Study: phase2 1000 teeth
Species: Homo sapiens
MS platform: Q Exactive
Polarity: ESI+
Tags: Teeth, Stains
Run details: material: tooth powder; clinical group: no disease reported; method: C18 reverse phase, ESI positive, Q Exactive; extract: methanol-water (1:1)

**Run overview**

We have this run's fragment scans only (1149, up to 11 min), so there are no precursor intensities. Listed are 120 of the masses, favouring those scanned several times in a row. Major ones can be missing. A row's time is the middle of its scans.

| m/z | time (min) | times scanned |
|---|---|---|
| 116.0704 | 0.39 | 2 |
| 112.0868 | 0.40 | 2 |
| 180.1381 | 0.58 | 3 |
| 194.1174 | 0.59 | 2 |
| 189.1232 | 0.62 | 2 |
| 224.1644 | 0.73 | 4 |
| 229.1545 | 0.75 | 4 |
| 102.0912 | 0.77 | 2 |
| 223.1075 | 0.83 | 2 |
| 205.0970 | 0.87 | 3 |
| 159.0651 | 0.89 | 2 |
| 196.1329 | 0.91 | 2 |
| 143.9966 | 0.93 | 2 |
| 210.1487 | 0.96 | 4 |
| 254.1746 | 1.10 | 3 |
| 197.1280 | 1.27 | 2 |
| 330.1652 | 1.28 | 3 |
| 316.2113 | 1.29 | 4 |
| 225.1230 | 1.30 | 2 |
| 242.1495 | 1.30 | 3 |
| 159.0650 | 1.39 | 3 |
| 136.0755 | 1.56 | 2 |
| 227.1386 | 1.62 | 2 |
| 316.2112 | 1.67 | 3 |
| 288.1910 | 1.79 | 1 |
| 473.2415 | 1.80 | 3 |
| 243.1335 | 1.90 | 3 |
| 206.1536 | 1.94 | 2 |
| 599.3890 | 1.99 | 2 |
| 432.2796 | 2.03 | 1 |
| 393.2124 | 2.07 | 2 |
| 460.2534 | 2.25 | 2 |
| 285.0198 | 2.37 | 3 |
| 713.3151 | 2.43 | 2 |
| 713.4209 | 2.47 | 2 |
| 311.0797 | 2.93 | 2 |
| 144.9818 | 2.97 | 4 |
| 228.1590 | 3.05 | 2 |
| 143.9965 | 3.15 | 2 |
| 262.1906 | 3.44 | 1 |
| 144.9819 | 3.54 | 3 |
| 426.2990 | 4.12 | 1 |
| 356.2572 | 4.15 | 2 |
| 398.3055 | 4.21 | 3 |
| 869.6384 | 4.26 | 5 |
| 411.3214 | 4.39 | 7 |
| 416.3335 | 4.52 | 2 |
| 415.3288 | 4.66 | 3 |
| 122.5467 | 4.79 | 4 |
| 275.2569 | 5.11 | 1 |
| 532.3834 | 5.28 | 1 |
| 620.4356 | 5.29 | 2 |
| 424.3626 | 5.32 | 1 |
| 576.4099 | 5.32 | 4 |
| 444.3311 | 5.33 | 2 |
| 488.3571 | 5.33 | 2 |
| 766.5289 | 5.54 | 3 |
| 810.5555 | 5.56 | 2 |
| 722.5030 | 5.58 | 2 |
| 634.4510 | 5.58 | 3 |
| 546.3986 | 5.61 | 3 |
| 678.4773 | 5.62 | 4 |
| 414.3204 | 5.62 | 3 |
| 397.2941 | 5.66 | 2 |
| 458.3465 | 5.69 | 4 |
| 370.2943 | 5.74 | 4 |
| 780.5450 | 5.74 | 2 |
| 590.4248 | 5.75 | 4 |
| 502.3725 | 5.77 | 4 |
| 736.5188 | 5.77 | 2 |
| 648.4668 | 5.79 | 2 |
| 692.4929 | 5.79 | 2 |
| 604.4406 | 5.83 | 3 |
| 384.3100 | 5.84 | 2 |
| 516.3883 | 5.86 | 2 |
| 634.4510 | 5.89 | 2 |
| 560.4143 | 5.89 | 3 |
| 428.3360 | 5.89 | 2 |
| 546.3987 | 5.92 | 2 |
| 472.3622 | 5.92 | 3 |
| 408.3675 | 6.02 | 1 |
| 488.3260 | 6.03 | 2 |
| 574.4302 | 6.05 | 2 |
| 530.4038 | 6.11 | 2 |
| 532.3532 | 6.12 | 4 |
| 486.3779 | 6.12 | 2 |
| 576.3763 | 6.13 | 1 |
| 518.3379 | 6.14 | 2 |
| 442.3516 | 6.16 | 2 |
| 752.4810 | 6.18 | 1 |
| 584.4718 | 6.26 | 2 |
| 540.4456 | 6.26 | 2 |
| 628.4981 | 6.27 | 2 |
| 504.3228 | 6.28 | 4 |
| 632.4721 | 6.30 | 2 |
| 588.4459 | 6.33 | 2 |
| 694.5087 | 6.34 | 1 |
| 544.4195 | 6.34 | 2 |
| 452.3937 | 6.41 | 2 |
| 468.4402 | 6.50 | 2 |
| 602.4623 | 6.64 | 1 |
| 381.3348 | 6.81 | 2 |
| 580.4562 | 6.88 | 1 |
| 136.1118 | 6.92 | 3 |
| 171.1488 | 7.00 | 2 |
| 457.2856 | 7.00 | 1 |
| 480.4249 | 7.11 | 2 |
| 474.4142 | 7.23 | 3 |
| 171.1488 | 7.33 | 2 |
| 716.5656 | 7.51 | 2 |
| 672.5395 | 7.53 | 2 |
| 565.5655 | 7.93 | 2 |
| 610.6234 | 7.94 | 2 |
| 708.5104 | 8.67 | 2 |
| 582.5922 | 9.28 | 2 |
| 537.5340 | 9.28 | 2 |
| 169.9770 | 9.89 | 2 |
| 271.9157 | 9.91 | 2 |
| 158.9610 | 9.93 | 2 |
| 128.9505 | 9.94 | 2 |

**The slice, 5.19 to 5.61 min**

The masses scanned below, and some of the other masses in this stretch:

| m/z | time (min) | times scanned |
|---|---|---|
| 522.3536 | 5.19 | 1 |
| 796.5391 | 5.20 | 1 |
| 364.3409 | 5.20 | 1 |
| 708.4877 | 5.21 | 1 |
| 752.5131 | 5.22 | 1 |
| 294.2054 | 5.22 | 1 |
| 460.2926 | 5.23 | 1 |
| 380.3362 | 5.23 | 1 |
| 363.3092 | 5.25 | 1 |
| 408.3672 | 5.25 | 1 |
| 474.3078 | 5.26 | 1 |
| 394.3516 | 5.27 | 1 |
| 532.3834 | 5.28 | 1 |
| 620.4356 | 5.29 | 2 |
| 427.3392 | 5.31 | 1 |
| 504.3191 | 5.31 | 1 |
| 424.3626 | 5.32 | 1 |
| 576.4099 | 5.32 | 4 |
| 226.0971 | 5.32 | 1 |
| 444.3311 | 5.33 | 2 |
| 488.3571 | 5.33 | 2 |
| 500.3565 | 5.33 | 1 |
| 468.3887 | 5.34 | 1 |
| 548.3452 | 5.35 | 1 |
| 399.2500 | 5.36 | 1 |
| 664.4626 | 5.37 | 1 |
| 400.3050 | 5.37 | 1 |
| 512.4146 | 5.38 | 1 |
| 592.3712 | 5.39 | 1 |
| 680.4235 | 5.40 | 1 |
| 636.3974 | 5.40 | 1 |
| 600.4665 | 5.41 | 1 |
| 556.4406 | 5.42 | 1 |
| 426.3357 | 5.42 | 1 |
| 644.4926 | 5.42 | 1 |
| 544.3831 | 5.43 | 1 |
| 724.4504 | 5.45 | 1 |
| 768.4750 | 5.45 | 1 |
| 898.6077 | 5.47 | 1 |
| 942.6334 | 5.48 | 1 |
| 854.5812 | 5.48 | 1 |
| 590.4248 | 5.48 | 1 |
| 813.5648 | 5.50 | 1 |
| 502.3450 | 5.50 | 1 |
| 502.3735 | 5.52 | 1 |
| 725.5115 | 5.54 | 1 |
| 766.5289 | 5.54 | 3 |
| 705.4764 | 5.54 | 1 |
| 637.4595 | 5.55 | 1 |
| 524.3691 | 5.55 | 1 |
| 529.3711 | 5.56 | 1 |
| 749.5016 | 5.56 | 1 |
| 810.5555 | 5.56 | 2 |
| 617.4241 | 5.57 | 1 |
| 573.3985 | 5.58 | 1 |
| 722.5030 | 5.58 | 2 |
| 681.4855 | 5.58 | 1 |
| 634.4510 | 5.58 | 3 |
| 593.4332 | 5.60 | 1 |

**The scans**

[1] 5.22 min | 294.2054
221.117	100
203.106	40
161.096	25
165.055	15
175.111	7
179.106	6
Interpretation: Composition C17H28NO3+; not identified further. Confidence 1.00.
Annotated peaks: 221.117: C13H17O3+ loss of C4H11N; 179.106: C11H15O2+; 175.111: C12H15O+; 165.055: C9H9O3+; 161.096: C11H13O+

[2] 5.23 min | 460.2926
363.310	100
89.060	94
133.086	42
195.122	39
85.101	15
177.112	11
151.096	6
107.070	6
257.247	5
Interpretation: [M+NH4]+ of C20H42O8S; probably CCCCCCCCCCCCOCCOCCOCCOCCOS(=O)(=O)O or a near isomer. Confidence 0.75. Likely class: Organic sulfuric acids and derivatives.
Annotated peaks: 363.310: C20H43O5+ loss of H3NO3S; 257.247: C16H33O2+; 195.122: C8H19O5+; 177.112: C8H17O4+; 151.096: C6H15O4+; 133.086: C6H13O3+; 107.070: C4H11O3+; 89.060: C4H9O2+; 85.101: C6H13+

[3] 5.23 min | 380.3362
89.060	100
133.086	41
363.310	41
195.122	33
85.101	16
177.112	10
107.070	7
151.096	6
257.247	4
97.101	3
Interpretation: [M+NH4]+ of C20H42O5; probably 3,6,9,12-Tetraoxatetracosan-1-ol, CCCCCCCCCCCCOCCOCCOCCOCCO or a near isomer. Confidence 0.83. Likely class: Organooxygen compounds.
Annotated peaks: 363.310: C20H43O5+ loss of NH3; 195.122: C8H19O5+; 151.096: C6H15O4+; 107.070: C4H11O3+; 85.101: C6H13+

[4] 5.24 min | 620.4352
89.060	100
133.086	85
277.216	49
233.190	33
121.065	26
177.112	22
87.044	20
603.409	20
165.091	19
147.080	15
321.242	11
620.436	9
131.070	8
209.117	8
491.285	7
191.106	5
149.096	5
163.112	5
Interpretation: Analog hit: Nonoxynol-9 | CCCCCCCCCc1ccc(OCCOCCOCCOCCOCCOCCOCCOCCOCCO)cc1 | [M+NH4]+ | delta -14.0157 | -CH2. Ion C32H62NO10+, neutral C32H58O10. Reads as one CH2 fewer (demethylated form or lower homolog). The link is tentative.
Annotated peaks: 620.436: C32H62NO10+ (precursor); 603.409: C32H59O10+ loss of NH3; 491.285: C24H43O10+; 321.242: C20H33O3+; 277.216: C18H29O2+; 233.190: C16H25O+; 209.117: C12H17O3+; 191.106: C12H15O2+; 177.112: C8H17O4+; 165.091: C10H13O2+; 163.112: C11H15O+; 149.096: C10H13O+; 147.080: C10H11O+; 133.086: C6H13O3+; 131.070: C6H11O3+; 121.065: C8H9O+; 89.060: C4H9O2+; 87.044: C4H7O2+

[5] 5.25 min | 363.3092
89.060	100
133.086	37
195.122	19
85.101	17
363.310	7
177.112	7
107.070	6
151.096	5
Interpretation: Comes out with scan 3, and the two masses fit one molecule, C20H42O5, as [M+NH4]+ there and [M+H]+ here. The ion is then C20H43O5+.
Annotated peaks: 363.310: C20H43O5+ (precursor); 195.122: C8H19O5+; 151.096: C6H15O4+; 107.070: C4H11O3+; 85.101: C6H13+

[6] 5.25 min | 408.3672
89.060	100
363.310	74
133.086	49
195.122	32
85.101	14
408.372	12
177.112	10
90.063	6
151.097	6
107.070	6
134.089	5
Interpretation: [M+NH4]+ of C22H46O5; a weak lead is 2-[2-[2-(2-tetradecoxyethoxy)ethoxy]ethoxy]ethanol, CCCCCCCCCCCCCCOCCOCCOCCOCCO or something close to it. Confidence 0.70.
Annotated peaks: 408.372: C22H50NO5+ (precursor); 363.310: C20H43O5+ loss of C2H7N; 195.122: C8H19O5+; 151.097: C6H15O4+; 107.070: C4H11O3+; 85.101: C6H13+

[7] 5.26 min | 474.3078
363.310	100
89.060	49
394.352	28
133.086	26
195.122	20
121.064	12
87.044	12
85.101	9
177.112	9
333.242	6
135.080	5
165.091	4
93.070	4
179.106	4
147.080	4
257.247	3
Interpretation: Neutral losses: SO3 to 394.352. Low-mass fragments fit 133.086 C6H13O3+, 89.060 C4H9O2+, 87.044 C4H7O2+, 85.101 C6H13+. Possible markers: 133.086 (polyethylene glycol unit), 89.060 (polyethylene glycol unit).

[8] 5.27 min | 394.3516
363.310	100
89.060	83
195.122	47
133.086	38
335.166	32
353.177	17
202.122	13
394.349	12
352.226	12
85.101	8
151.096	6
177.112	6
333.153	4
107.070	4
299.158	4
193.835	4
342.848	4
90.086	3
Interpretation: Tentative composition C21H48NO5+. Confidence 0.79.
Annotated peaks: 394.349: C21H48NO5+ (precursor); 363.310: C20H43O5+ loss of CH5N; 195.122: C8H19O5+; 151.096: C6H15O4+; 107.070: C4H11O3+; 85.101: C6H13+
Structure candidates for C21H44O5 [M+NH4]+, most likely first: 2-[2-[2-(2-tridecoxyethoxy)ethoxy]ethoxy]ethanol, CCCCCCCCCCCCCOCCOCCOCCOCCO (0.35); none of these (0.65)

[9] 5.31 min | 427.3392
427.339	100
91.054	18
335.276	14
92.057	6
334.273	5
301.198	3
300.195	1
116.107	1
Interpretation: Tentative composition C28H44NO2+. What was isolated is the M+1 isotope of that ion. Confidence 0.50.

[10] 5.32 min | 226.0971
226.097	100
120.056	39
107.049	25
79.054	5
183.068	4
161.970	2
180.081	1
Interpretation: [M+H]+, C13H11N3O, Cc1ccc(O)c(-n2nc3ccccc3n2)c1, Drometrizole [level 2].
Annotated peaks: 226.097: C13H12N3O+ (precursor); 183.068: C12H9NO+•; 120.056: C6H6N3+ (piece *n1nc2ccccc2n1); 107.049: C7H7O+ (piece *c1cc(C)ccc1O); 79.054: C6H7+

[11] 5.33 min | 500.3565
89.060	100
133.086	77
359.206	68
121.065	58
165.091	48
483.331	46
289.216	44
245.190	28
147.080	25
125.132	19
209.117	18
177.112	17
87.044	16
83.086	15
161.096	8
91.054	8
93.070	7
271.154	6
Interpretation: Composition C27H50NO7+; not identified further. Confidence 0.99.
Annotated peaks: 483.331: C27H47O7+ loss of NH3; 359.206: C18H31O7+; 271.154: C14H23O5+; 245.190: C17H25O+; 209.117: C12H17O3+; 165.091: C10H13O2+; 161.096: C11H13O+; 147.080: C10H11O+; 125.132: C9H17+; 121.065: C8H9O+; 93.070: C7H9+; 91.054: C7H7+; 87.044: C4H7O2+; 83.086: C6H11+

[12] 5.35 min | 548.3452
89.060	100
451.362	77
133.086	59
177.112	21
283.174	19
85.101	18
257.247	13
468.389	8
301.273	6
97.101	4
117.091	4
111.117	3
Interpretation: [M+NH4]+ of C24H50O10S; a weak lead is CCCCCCCCCCCCOCCOCCOCCOCCOCCOCCOS(=O)(=O)O or something close to it. Confidence 0.70.
Annotated peaks: 451.362: C24H51O7+ loss of H3NO3S; 301.273: C18H37O3+; 283.174: C12H27O7+; 257.247: C16H33O2+; 177.112: C8H17O4+; 133.086: C6H13O3+; 97.101: C7H13+; 89.060: C4H9O2+; 85.101: C6H13+

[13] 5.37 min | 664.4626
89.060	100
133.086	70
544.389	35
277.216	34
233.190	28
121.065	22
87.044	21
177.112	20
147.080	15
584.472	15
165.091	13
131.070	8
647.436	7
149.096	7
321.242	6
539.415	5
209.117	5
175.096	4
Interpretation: Likely formula C34H62O11 ([M+NH4]+, ion C34H66NO11+). Confidence 0.97.
Annotated peaks: 647.436: C34H63O11+ loss of NH3; 539.415: C28H59O9+; 321.242: C20H33O3+; 277.216: C18H29O2+; 233.190: C16H25O+; 209.117: C12H17O3+; 177.112: C8H17O4+; 175.096: C8H15O4+; 165.091: C10H13O2+; 149.096: C10H13O+; 147.080: C10H11O+; 133.086: C6H13O3+; 131.070: C6H11O3+; 121.065: C8H9O+; 89.060: C4H9O2+; 87.044: C4H7O2+
Structure candidates for C34H62O11 [M+NH4]+, most likely first: Oxtoxynol-10, CC(C)(C)CC(C)(C)c1ccc(OCCOCCOCCOCCOCCOCCOCCOCCOCCOCCO)cc1 (0.48); CCCCCCCCc1ccc(OCCOCCOCCOCCOCCOCCOCCOCCOCCOCCO)cc1 (0.10); none of these (0.42)

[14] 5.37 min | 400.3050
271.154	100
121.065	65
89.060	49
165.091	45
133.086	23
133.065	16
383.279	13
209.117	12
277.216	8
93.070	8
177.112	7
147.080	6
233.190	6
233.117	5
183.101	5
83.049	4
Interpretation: Composition C22H42NO5+; not identified further. Confidence 1.00. Likely class: Benzene and substituted derivatives.
Annotated peaks: 383.279: C22H39O5+ loss of NH3; 271.154: C14H23O5+; 209.117: C12H17O3+; 183.101: C10H15O3+; 165.091: C10H13O2+; 147.080: C10H11O+; 133.065: C9H9O+; 121.065: C8H9O+; 93.070: C7H9+

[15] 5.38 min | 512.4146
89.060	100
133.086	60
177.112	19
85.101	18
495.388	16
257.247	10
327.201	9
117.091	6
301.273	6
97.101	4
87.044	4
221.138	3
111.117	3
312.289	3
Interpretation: Composition C26H58NO8+; not identified further. Confidence 0.99.
Annotated peaks: 495.388: C26H55O8+ loss of NH3; 327.201: C14H31O8+; 257.247: C16H33O2+; 177.112: C8H17O4+; 133.086: C6H13O3+; 117.091: C6H13O2+; 97.101: C7H13+; 89.060: C4H9O2+; 85.101: C6H13+

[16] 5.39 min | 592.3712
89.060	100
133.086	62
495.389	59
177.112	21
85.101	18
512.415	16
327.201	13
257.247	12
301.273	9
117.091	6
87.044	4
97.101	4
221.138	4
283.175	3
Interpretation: [M+NH4]+ of C26H54O11S; a weak lead is CCCCCCCCCCCCOCCOCCOCCOCCOCCOCCOCCOS(=O)(=O)O or something close to it. Confidence 0.57.
Annotated peaks: 495.389: C26H55O8+ loss of H3NO3S; 327.201: C14H31O8+; 301.273: C18H37O3+; 257.247: C16H33O2+; 177.112: C8H17O4+; 133.086: C6H13O3+; 117.091: C6H13O2+; 89.060: C4H9O2+; 87.044: C4H7O2+; 85.101: C6H13+

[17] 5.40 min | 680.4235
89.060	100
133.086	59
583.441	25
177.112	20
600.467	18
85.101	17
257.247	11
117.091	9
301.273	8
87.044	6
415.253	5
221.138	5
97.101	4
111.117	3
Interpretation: [M+NH4]+ of C30H62O13S; a weak lead is CCCCCCCCCCCCOCCOCCOCCOCCOCCOCCOCCOCCOCCOS(=O)(=O)O or something close to it. Confidence 0.54. Likely class: Organic sulfuric acids and derivatives.
Annotated peaks: 583.441: C30H63O10+ loss of H3NO3S; 415.253: C18H39O10+; 301.273: C18H37O3+; 257.247: C16H33O2+; 221.138: C10H21O5+; 177.112: C8H17O4+; 133.086: C6H13O3+; 117.091: C6H13O2+; 97.101: C7H13+; 89.060: C4H9O2+; 87.044: C4H7O2+; 85.101: C6H13+

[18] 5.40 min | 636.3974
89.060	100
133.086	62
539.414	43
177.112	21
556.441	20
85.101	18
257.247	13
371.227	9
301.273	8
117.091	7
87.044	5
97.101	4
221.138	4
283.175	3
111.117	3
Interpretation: [M+NH4]+ of C28H58O12S; probably CCCCCCCCCCCCOCCOCCOCCOCCOCCOCCOCCOCCOS(=O)(=O)O or a near isomer. Confidence 0.72. Likely class: Organic sulfuric acids and derivatives.
Annotated peaks: 539.414: C28H59O9+ loss of H3NO3S; 371.227: C16H35O9+; 301.273: C18H37O3+; 257.247: C16H33O2+; 221.138: C10H21O5+; 177.112: C8H17O4+; 133.086: C6H13O3+; 117.091: C6H13O2+; 97.101: C7H13+; 89.060: C4H9O2+; 87.044: C4H7O2+; 85.101: C6H13+

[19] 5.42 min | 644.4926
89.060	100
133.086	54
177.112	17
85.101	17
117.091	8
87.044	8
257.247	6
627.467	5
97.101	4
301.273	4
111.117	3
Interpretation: [M+NH4]+ of C32H66O11; a weak lead is CCCCCCCCCCCCOCCOCCOCCOCCOCCOCCOCCOCCOCCOCCO or something close to it. Confidence 0.67.
Annotated peaks: 627.467: C32H67O11+ loss of NH3; 301.273: C18H37O3+; 257.247: C16H33O2+; 177.112: C8H17O4+; 133.086: C6H13O3+; 117.091: C6H13O2+; 97.101: C7H13+; 89.060: C4H9O2+; 87.044: C4H7O2+; 85.101: C6H13+

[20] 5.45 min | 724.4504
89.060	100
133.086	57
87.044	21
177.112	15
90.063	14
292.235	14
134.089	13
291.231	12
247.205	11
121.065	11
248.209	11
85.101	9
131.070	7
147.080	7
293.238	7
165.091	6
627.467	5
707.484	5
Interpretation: [M+NH4]+ of C32H66O14S; a weak lead is CCCCCCCCCCCCOCCOCCOCCOCCOCCOCCOCCOCCOCCOCCOS(=O)(=O)O or something close to it. A better scan would help confirm this. Confidence 0.61.
Annotated peaks: 627.467: C32H67O11+ loss of H3NO3S; 291.231: C19H31O2+; 247.205: C17H27O+; 177.112: C8H17O4+; 165.091: C10H13O2+; 147.080: C10H11O+; 133.086: C6H13O3+; 131.070: C6H11O3+; 121.065: C8H9O+; 89.060: C4H9O2+; 87.044: C4H7O2+; 85.101: C6H13+

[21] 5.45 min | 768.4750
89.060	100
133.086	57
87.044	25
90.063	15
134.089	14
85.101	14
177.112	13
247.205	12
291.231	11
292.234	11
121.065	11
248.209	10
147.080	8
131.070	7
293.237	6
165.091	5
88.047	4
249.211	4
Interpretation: Low-mass fragments fit 131.070 C6H11O3+, 89.060 C4H9O2+, 87.044 C4H7O2+, 85.101 C6H13+. Possible markers: 89.060 (polyethylene glycol unit).

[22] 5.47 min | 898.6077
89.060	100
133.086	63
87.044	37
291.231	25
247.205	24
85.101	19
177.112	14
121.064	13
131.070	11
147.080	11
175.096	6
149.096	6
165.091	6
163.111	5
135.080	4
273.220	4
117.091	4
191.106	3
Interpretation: [M+NH4]+ of C45H84O16; a weak lead is CCCCCCCCCc1ccc(OCCOCCOCCOCCOCCOCCOCCOCCOCCOCCOCCOCCOCCOCCOCCO)cc1 or something close to it. Confidence 0.52.
Annotated peaks: 291.231: C19H31O2+; 247.205: C17H27O+; 177.112: C8H17O4+; 175.096: C8H15O4+; 165.091: C10H13O2+; 163.111: C11H15O+; 149.096: C10H13O+; 147.080: C10H11O+; 135.080: C9H11O+; 133.086: C6H13O3+; 131.070: C6H11O3+; 121.064: C8H9O+; 89.060: C4H9O2+; 87.044: C4H7O2+; 85.101: C6H13+
Structure candidates for C45H84O16 [M+NH4]+, most likely first: CCCCCCCCCc1ccc(OCCOCCOCCOCCOCCOCCOCCOCCOCCOCCOCCOCCOCCOCCOCCO)cc1 (0.39); CCC(C)CCC(CC)c1ccc(OCCOCCOCCOCCOCCOCCOCCOCCOCCOCCOCCOCCOCCOCCOCCO)cc1 (0.04); none of these (0.57)

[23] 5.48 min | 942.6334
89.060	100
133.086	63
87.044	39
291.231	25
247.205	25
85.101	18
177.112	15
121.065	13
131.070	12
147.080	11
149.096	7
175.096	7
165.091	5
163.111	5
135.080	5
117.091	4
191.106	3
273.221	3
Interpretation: [M+NH4]+ of C47H88O17; a weak lead is CCCCCCCCCc1ccc(OCCOCCOCCOCCOCCOCCOCCOCCOCCOCCOCCOCCOCCOCCOCCOCCO)cc1 or something close to it. Confidence 0.50.
Annotated peaks: 291.231: C19H31O2+; 247.205: C17H27O+; 177.112: C8H17O4+; 175.096: C8H15O4+; 165.091: C10H13O2+; 163.111: C11H15O+; 149.096: C10H13O+; 147.080: C10H11O+; 135.080: C9H11O+; 133.086: C6H13O3+; 131.070: C6H11O3+; 121.065: C8H9O+; 89.060: C4H9O2+; 87.044: C4H7O2+; 85.101: C6H13+
Structure candidates for C47H88O17 [M+NH4]+, most likely first: CCCCCCCCCc1ccc(OCCOCCOCCOCCOCCOCCOCCOCCOCCOCCOCCOCCOCCOCCOCCOCCO)cc1 (0.22); none of these (0.78)

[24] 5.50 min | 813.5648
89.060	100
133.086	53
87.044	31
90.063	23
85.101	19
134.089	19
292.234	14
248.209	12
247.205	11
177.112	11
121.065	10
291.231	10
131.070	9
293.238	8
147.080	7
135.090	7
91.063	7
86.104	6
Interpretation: Low-mass fragments fit 89.060 C4H9O2+, 87.044 C4H7O2+, 85.101 C6H13+. Possible markers: 89.060 (polyethylene glycol unit).

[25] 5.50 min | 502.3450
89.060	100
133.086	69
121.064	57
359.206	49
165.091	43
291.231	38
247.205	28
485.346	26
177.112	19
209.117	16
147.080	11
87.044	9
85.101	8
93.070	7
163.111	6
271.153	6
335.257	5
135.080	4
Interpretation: Low-mass fragments fit 93.070 C7H9+, 89.060 C4H9O2+, 87.044 C4H7O2+, 85.101 C6H13+. Possible markers: 89.060 (polyethylene glycol unit).

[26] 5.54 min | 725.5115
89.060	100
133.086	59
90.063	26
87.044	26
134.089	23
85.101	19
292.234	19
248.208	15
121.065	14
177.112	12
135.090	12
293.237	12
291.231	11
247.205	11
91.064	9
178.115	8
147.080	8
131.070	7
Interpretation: Low-mass fragments fit 89.060 C4H9O2+, 87.044 C4H7O2+, 85.101 C6H13+. Possible markers: 89.060 (polyethylene glycol unit).

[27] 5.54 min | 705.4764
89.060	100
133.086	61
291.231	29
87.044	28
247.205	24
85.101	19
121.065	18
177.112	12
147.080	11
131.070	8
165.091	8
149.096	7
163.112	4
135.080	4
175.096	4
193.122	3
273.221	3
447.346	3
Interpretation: [M+H]+ of C37H68O12; a weak lead is CCCCCCCCCc1ccc(OCCOCCOCCOCCOCCOCCOCCOCCOCCOCCOCCO)cc1 or something close to it. Confidence 0.52. Likely class: Phenol ethers.
Annotated peaks: 291.231: C19H31O2+; 247.205: C17H27O+; 177.112: C8H17O4+; 175.096: C8H15O4+; 165.091: C10H13O2+; 163.112: C11H15O+; 149.096: C10H13O+; 147.080: C10H11O+; 135.080: C9H11O+; 133.086: C6H13O3+; 131.070: C6H11O3+; 121.065: C8H9O+; 89.060: C4H9O2+; 87.044: C4H7O2+; 85.101: C6H13+
Structure candidates for C37H68O12 [M+H]+, most likely first: CCCCCCCCCc1ccc(OCCOCCOCCOCCOCCOCCOCCOCCOCCOCCOCCO)cc1 (0.38); CCCCCCC(C)(C)c1ccc(OCCOCCOCCOCCOCCOCCOCCOCCOCCOCCOCCO)cc1 (0.04); CCC(C)CCC(CC)c1ccc(OCCOCCOCCOCCOCCOCCOCCOCCOCCOCCOCCO)cc1 (0.03); none of these (0.55)

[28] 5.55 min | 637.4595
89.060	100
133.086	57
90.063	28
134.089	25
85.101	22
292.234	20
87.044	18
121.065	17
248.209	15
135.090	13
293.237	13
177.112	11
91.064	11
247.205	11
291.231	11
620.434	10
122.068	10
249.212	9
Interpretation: Tentative composition C32H65N2O10+. This ion alone may not settle the call. Confidence 0.72.
Annotated peaks: 620.434: C32H62NO10+ loss of NH3; 291.231: C19H31O2+; 247.205: C17H27O+; 177.112: C8H17O4+; 133.086: C6H13O3+; 121.065: C8H9O+; 89.060: C4H9O2+; 87.044: C4H7O2+; 85.101: C6H13+

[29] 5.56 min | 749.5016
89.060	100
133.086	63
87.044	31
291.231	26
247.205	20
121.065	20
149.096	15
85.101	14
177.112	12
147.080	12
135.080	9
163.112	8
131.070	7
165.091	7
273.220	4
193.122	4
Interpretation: [M+H]+ of C39H72O13; a weak lead is CCCCCCCCCc1ccc(OCCOCCOCCOCCOCCOCCOCCOCCOCCOCCOCCOCCO)cc1 or something close to it. Confidence 0.52.
Annotated peaks: 291.231: C19H31O2+; 247.205: C17H27O+; 177.112: C8H17O4+; 165.091: C10H13O2+; 163.112: C11H15O+; 149.096: C10H13O+; 147.080: C10H11O+; 135.080: C9H11O+; 133.086: C6H13O3+; 131.070: C6H11O3+; 121.065: C8H9O+; 89.060: C4H9O2+; 87.044: C4H7O2+; 85.101: C6H13+
Structure candidates for C39H72O13 [M+H]+, most likely first: CCCCCCCCCc1ccc(OCCOCCOCCOCCOCCOCCOCCOCCOCCOCCOCCOCCO)cc1 (0.38); none of these (0.62)

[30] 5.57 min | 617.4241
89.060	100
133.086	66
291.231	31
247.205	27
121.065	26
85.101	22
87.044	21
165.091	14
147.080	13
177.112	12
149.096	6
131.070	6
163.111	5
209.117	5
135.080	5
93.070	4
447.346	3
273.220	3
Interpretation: Likely Nonoxynol-9, CCCCCCCCCc1ccc(OCCOCCOCCOCCOCCOCCOCCOCCOCCO)cc1 (C33H60O10, [M+H]+). Confidence 0.73. Likely class: Phenol ethers.
Annotated peaks: 291.231: C19H31O2+ (piece *CCOCCOc1ccc(CCCCCCCCC)cc1); 247.205: C17H27O+ (piece *CCOc1ccc(CCCCCCCCC)cc1); 209.117: C12H17O3+; 177.112: C8H17O4+ (piece *CCOCCOCCOCCO); 165.091: C10H13O2+; 163.111: C11H15O+; 149.096: C10H13O+; 147.080: C10H11O+; 135.080: C9H11O+; 133.086: C6H13O3+ (piece *CCOCCOCCO); 131.070: C6H11O3+; 121.065: C8H9O+; 93.070: C7H9+; 89.060: C4H9O2+ (piece *CCOCCO); 87.044: C4H7O2+; 85.101: C6H13+ (piece *CCCCCC)
Structure candidates for C33H60O10 [M+H]+, most likely first: Nonoxynol-9, CCCCCCCCCc1ccc(OCCOCCOCCOCCOCCOCCOCCOCCOCCO)cc1 (0.73); CCC(C)CC(C)(CC)c1ccc(OCCOCCOCCOCCOCCOCCOCCOCCOCCO)cc1 (0.04); none of these (0.23)

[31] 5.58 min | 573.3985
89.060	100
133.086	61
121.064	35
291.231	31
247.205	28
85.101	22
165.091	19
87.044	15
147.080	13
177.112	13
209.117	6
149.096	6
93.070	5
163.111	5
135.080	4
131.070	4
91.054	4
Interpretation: [M+H]+ of C31H56O9; a weak lead is CCCCCCCCCc1ccc(OCCOCCOCCOCCOCCOCCOCCOCCO)cc1 or something close to it. Confidence 0.52. Likely class: Phenol ethers.
Annotated peaks: 291.231: C19H31O2+; 247.205: C17H27O+; 209.117: C12H17O3+; 165.091: C10H13O2+; 163.111: C11H15O+; 149.096: C10H13O+; 147.080: C10H11O+; 135.080: C9H11O+; 121.064: C8H9O+; 93.070: C7H9+; 87.044: C4H7O2+; 85.101: C6H13+
Structure candidates for C31H56O9 [M+H]+, most likely first: CCCCCCCCCc1ccc(OCCOCCOCCOCCOCCOCCOCCOCCO)cc1 (0.25); CCCCCCC(C)(C)c1ccc(OCCOCCOCCOCCOCCOCCOCCOCCO)cc1 (0.06); CCC(C)CCC(CC)c1ccc(OCCOCCOCCOCCOCCOCCOCCOCCO)cc1 (0.03); none of these (0.66)

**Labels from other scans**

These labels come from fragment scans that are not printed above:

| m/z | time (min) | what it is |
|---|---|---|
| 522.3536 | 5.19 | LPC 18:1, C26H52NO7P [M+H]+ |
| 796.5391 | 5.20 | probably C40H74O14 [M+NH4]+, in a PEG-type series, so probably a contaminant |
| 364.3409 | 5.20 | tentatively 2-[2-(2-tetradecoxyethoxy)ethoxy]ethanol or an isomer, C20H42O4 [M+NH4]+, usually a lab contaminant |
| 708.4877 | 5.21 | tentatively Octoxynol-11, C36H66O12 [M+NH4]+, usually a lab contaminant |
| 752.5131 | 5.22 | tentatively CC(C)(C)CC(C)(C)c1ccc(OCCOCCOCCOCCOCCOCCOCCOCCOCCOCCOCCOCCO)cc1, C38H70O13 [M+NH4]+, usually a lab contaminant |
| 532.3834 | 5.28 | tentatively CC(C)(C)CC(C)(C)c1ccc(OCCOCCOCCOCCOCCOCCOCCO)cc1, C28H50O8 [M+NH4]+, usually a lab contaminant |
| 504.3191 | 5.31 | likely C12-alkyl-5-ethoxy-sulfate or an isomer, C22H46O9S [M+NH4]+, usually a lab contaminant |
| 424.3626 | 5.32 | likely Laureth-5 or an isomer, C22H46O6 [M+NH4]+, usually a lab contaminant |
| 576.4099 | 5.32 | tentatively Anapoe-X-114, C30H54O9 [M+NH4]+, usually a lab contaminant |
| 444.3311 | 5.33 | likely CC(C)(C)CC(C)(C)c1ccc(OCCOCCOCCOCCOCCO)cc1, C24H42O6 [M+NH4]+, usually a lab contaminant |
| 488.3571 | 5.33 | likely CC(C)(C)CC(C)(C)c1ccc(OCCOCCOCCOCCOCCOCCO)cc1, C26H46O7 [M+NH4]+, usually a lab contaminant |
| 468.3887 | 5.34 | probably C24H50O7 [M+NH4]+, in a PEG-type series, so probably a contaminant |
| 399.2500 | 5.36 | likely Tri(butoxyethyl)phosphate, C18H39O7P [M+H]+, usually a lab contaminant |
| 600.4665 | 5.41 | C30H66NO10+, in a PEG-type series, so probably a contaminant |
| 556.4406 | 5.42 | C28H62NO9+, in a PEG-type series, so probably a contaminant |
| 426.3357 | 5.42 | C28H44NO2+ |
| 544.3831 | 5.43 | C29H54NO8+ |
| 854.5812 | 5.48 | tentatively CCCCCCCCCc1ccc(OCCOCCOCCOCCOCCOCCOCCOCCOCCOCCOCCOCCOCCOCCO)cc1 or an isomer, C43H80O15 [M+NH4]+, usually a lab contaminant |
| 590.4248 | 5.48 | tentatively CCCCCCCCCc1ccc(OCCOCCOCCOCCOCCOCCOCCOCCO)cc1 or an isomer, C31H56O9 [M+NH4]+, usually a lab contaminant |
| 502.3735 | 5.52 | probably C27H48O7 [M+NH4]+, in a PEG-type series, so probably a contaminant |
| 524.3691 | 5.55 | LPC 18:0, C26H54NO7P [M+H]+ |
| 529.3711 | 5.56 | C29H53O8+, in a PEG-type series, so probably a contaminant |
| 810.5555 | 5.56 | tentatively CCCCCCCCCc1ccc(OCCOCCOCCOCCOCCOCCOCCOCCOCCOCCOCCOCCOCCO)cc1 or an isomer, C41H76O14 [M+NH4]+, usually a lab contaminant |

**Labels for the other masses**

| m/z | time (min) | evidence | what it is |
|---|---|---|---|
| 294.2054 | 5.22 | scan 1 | C17H28NO3+ |
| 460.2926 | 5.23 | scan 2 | likely CCCCCCCCCCCCOCCOCCOCCOCCOS(=O)(=O)O or an isomer, C20H42O8S [M+NH4]+, usually a lab contaminant |
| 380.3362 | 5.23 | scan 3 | likely 3,6,9,12-Tetraoxatetracosan-1-ol or an isomer, C20H42O5 [M+NH4]+, usually a lab contaminant |
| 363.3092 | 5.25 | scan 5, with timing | probably [M+H]+ of the molecule that gives 380.3362 (likely 3,6,9,12-Tetraoxatetracosan-1-ol or an isomer), usually a lab contaminant |
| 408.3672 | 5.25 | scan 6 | tentatively 2-[2-[2-(2-tetradecoxyethoxy)ethoxy]ethoxy]ethanol or an isomer, C22H46O5 [M+NH4]+, usually a lab contaminant |
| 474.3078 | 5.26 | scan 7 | unlabelled |
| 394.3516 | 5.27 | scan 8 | tentatively C21H48NO5+ |
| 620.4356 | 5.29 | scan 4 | probably C32H58O10 [M+NH4]+, in a PEG-type series, so probably a contaminant |
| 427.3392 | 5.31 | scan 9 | perhaps an isotope peak of C28H44NO2+ |
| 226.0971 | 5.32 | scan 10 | putatively Drometrizole, C13H11N3O [M+H]+, usually a lab contaminant |
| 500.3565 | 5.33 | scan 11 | C27H50NO7+ |
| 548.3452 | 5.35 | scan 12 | tentatively CCCCCCCCCCCCOCCOCCOCCOCCOCCOCCOS(=O)(=O)O or an isomer, C24H50O10S [M+NH4]+, usually a lab contaminant |
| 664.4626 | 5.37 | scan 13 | probably C34H62O11 [M+NH4]+, in a PEG-type series, so probably a contaminant |
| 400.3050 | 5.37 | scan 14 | C22H42NO5+, in a PEG-type series, so probably a contaminant |
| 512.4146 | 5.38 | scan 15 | C26H58NO8+, in a PEG-type series, so probably a contaminant |
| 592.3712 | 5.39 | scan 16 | tentatively CCCCCCCCCCCCOCCOCCOCCOCCOCCOCCOCCOS(=O)(=O)O or an isomer, C26H54O11S [M+NH4]+, usually a lab contaminant |
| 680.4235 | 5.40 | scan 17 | tentatively CCCCCCCCCCCCOCCOCCOCCOCCOCCOCCOCCOCCOCCOS(=O)(=O)O or an isomer, C30H62O13S [M+NH4]+, usually a lab contaminant |
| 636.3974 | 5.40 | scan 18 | likely CCCCCCCCCCCCOCCOCCOCCOCCOCCOCCOCCOCCOS(=O)(=O)O or an isomer, C28H58O12S [M+NH4]+, usually a lab contaminant |
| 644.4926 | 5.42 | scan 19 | tentatively CCCCCCCCCCCCOCCOCCOCCOCCOCCOCCOCCOCCOCCOCCO or an isomer, C32H66O11 [M+NH4]+, usually a lab contaminant |
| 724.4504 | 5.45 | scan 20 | tentatively CCCCCCCCCCCCOCCOCCOCCOCCOCCOCCOCCOCCOCCOCCOS(=O)(=O)O or an isomer, C32H66O14S [M+NH4]+, usually a lab contaminant |
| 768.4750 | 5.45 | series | likely a PEG-type polymer or detergent, one of a series with steps of C2H4O |
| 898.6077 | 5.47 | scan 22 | tentatively CCCCCCCCCc1ccc(OCCOCCOCCOCCOCCOCCOCCOCCOCCOCCOCCOCCOCCOCCOCCO)cc1 or an isomer, C45H84O16 [M+NH4]+, usually a lab contaminant |
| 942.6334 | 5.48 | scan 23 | tentatively CCCCCCCCCc1ccc(OCCOCCOCCOCCOCCOCCOCCOCCOCCOCCOCCOCCOCCOCCOCCOCCO)cc1 or an isomer, C47H88O17 [M+NH4]+, usually a lab contaminant |
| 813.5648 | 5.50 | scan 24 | unlabelled |
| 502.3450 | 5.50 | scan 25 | unlabelled |
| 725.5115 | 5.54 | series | likely a PEG-type polymer or detergent, one of a series with steps of C2H4O |
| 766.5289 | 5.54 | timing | probably [M+NH4]+ of the molecule that gives 749.5016 (C39H72O13), usually a lab contaminant |
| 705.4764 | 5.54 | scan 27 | tentatively CCCCCCCCCc1ccc(OCCOCCOCCOCCOCCOCCOCCOCCOCCOCCOCCO)cc1 or an isomer, C37H68O12 [M+H]+, usually a lab contaminant |
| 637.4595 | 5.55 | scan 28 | tentatively C32H65N2O10+ |
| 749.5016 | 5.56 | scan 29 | tentatively CCCCCCCCCc1ccc(OCCOCCOCCOCCOCCOCCOCCOCCOCCOCCOCCOCCO)cc1 or an isomer, C39H72O13 [M+H]+, usually a lab contaminant |
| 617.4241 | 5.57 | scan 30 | likely Nonoxynol-9, C33H60O10 [M+H]+, usually a lab contaminant |
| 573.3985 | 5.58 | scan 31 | tentatively CCCCCCCCCc1ccc(OCCOCCOCCOCCOCCOCCOCCOCCO)cc1 or an isomer, C31H56O9 [M+H]+, usually a lab contaminant |
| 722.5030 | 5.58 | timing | probably [M+NH4]+ of the molecule that gives 705.4764 (C37H68O12), usually a lab contaminant |
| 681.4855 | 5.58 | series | likely a PEG-type polymer or detergent, one of a series with steps of C2H4O |
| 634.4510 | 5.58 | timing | probably [M+NH4]+ of the molecule that gives 617.4241 (likely Nonoxynol-9), usually a lab contaminant |
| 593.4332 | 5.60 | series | likely a PEG-type polymer or detergent, one of a series with steps of C2H4O |

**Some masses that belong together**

- At 5.23 min, 2 masses probably come from one molecule, likely 3,6,9,12-Tetraoxatetracosan-1-ol or an isomer (C20H42O5), usually a lab contaminant: 380.3362 [M+NH4]+ and 363.3092 [M+H]+.
- At 5.54 min, 2 masses probably come from one molecule, tentatively CCCCCCCCCc1ccc(OCCOCCOCCOCCOCCOCCOCCOCCOCCOCCOCCO)cc1 or an isomer (C37H68O12), usually a lab contaminant: 705.4764 [M+H]+ and 722.5030 [M+NH4]+.
- At 5.56 min, 2 masses probably come from one molecule, tentatively CCCCCCCCCc1ccc(OCCOCCOCCOCCOCCOCCOCCOCCOCCOCCOCCOCCO)cc1 or an isomer (C39H72O13), usually a lab contaminant: 749.5016 [M+H]+ and 766.5289 [M+NH4]+.
- At 5.57 min, 2 masses probably come from one molecule, likely Nonoxynol-9 (C33H60O10), usually a lab contaminant: 617.4241 [M+H]+ and 634.4510 [M+NH4]+.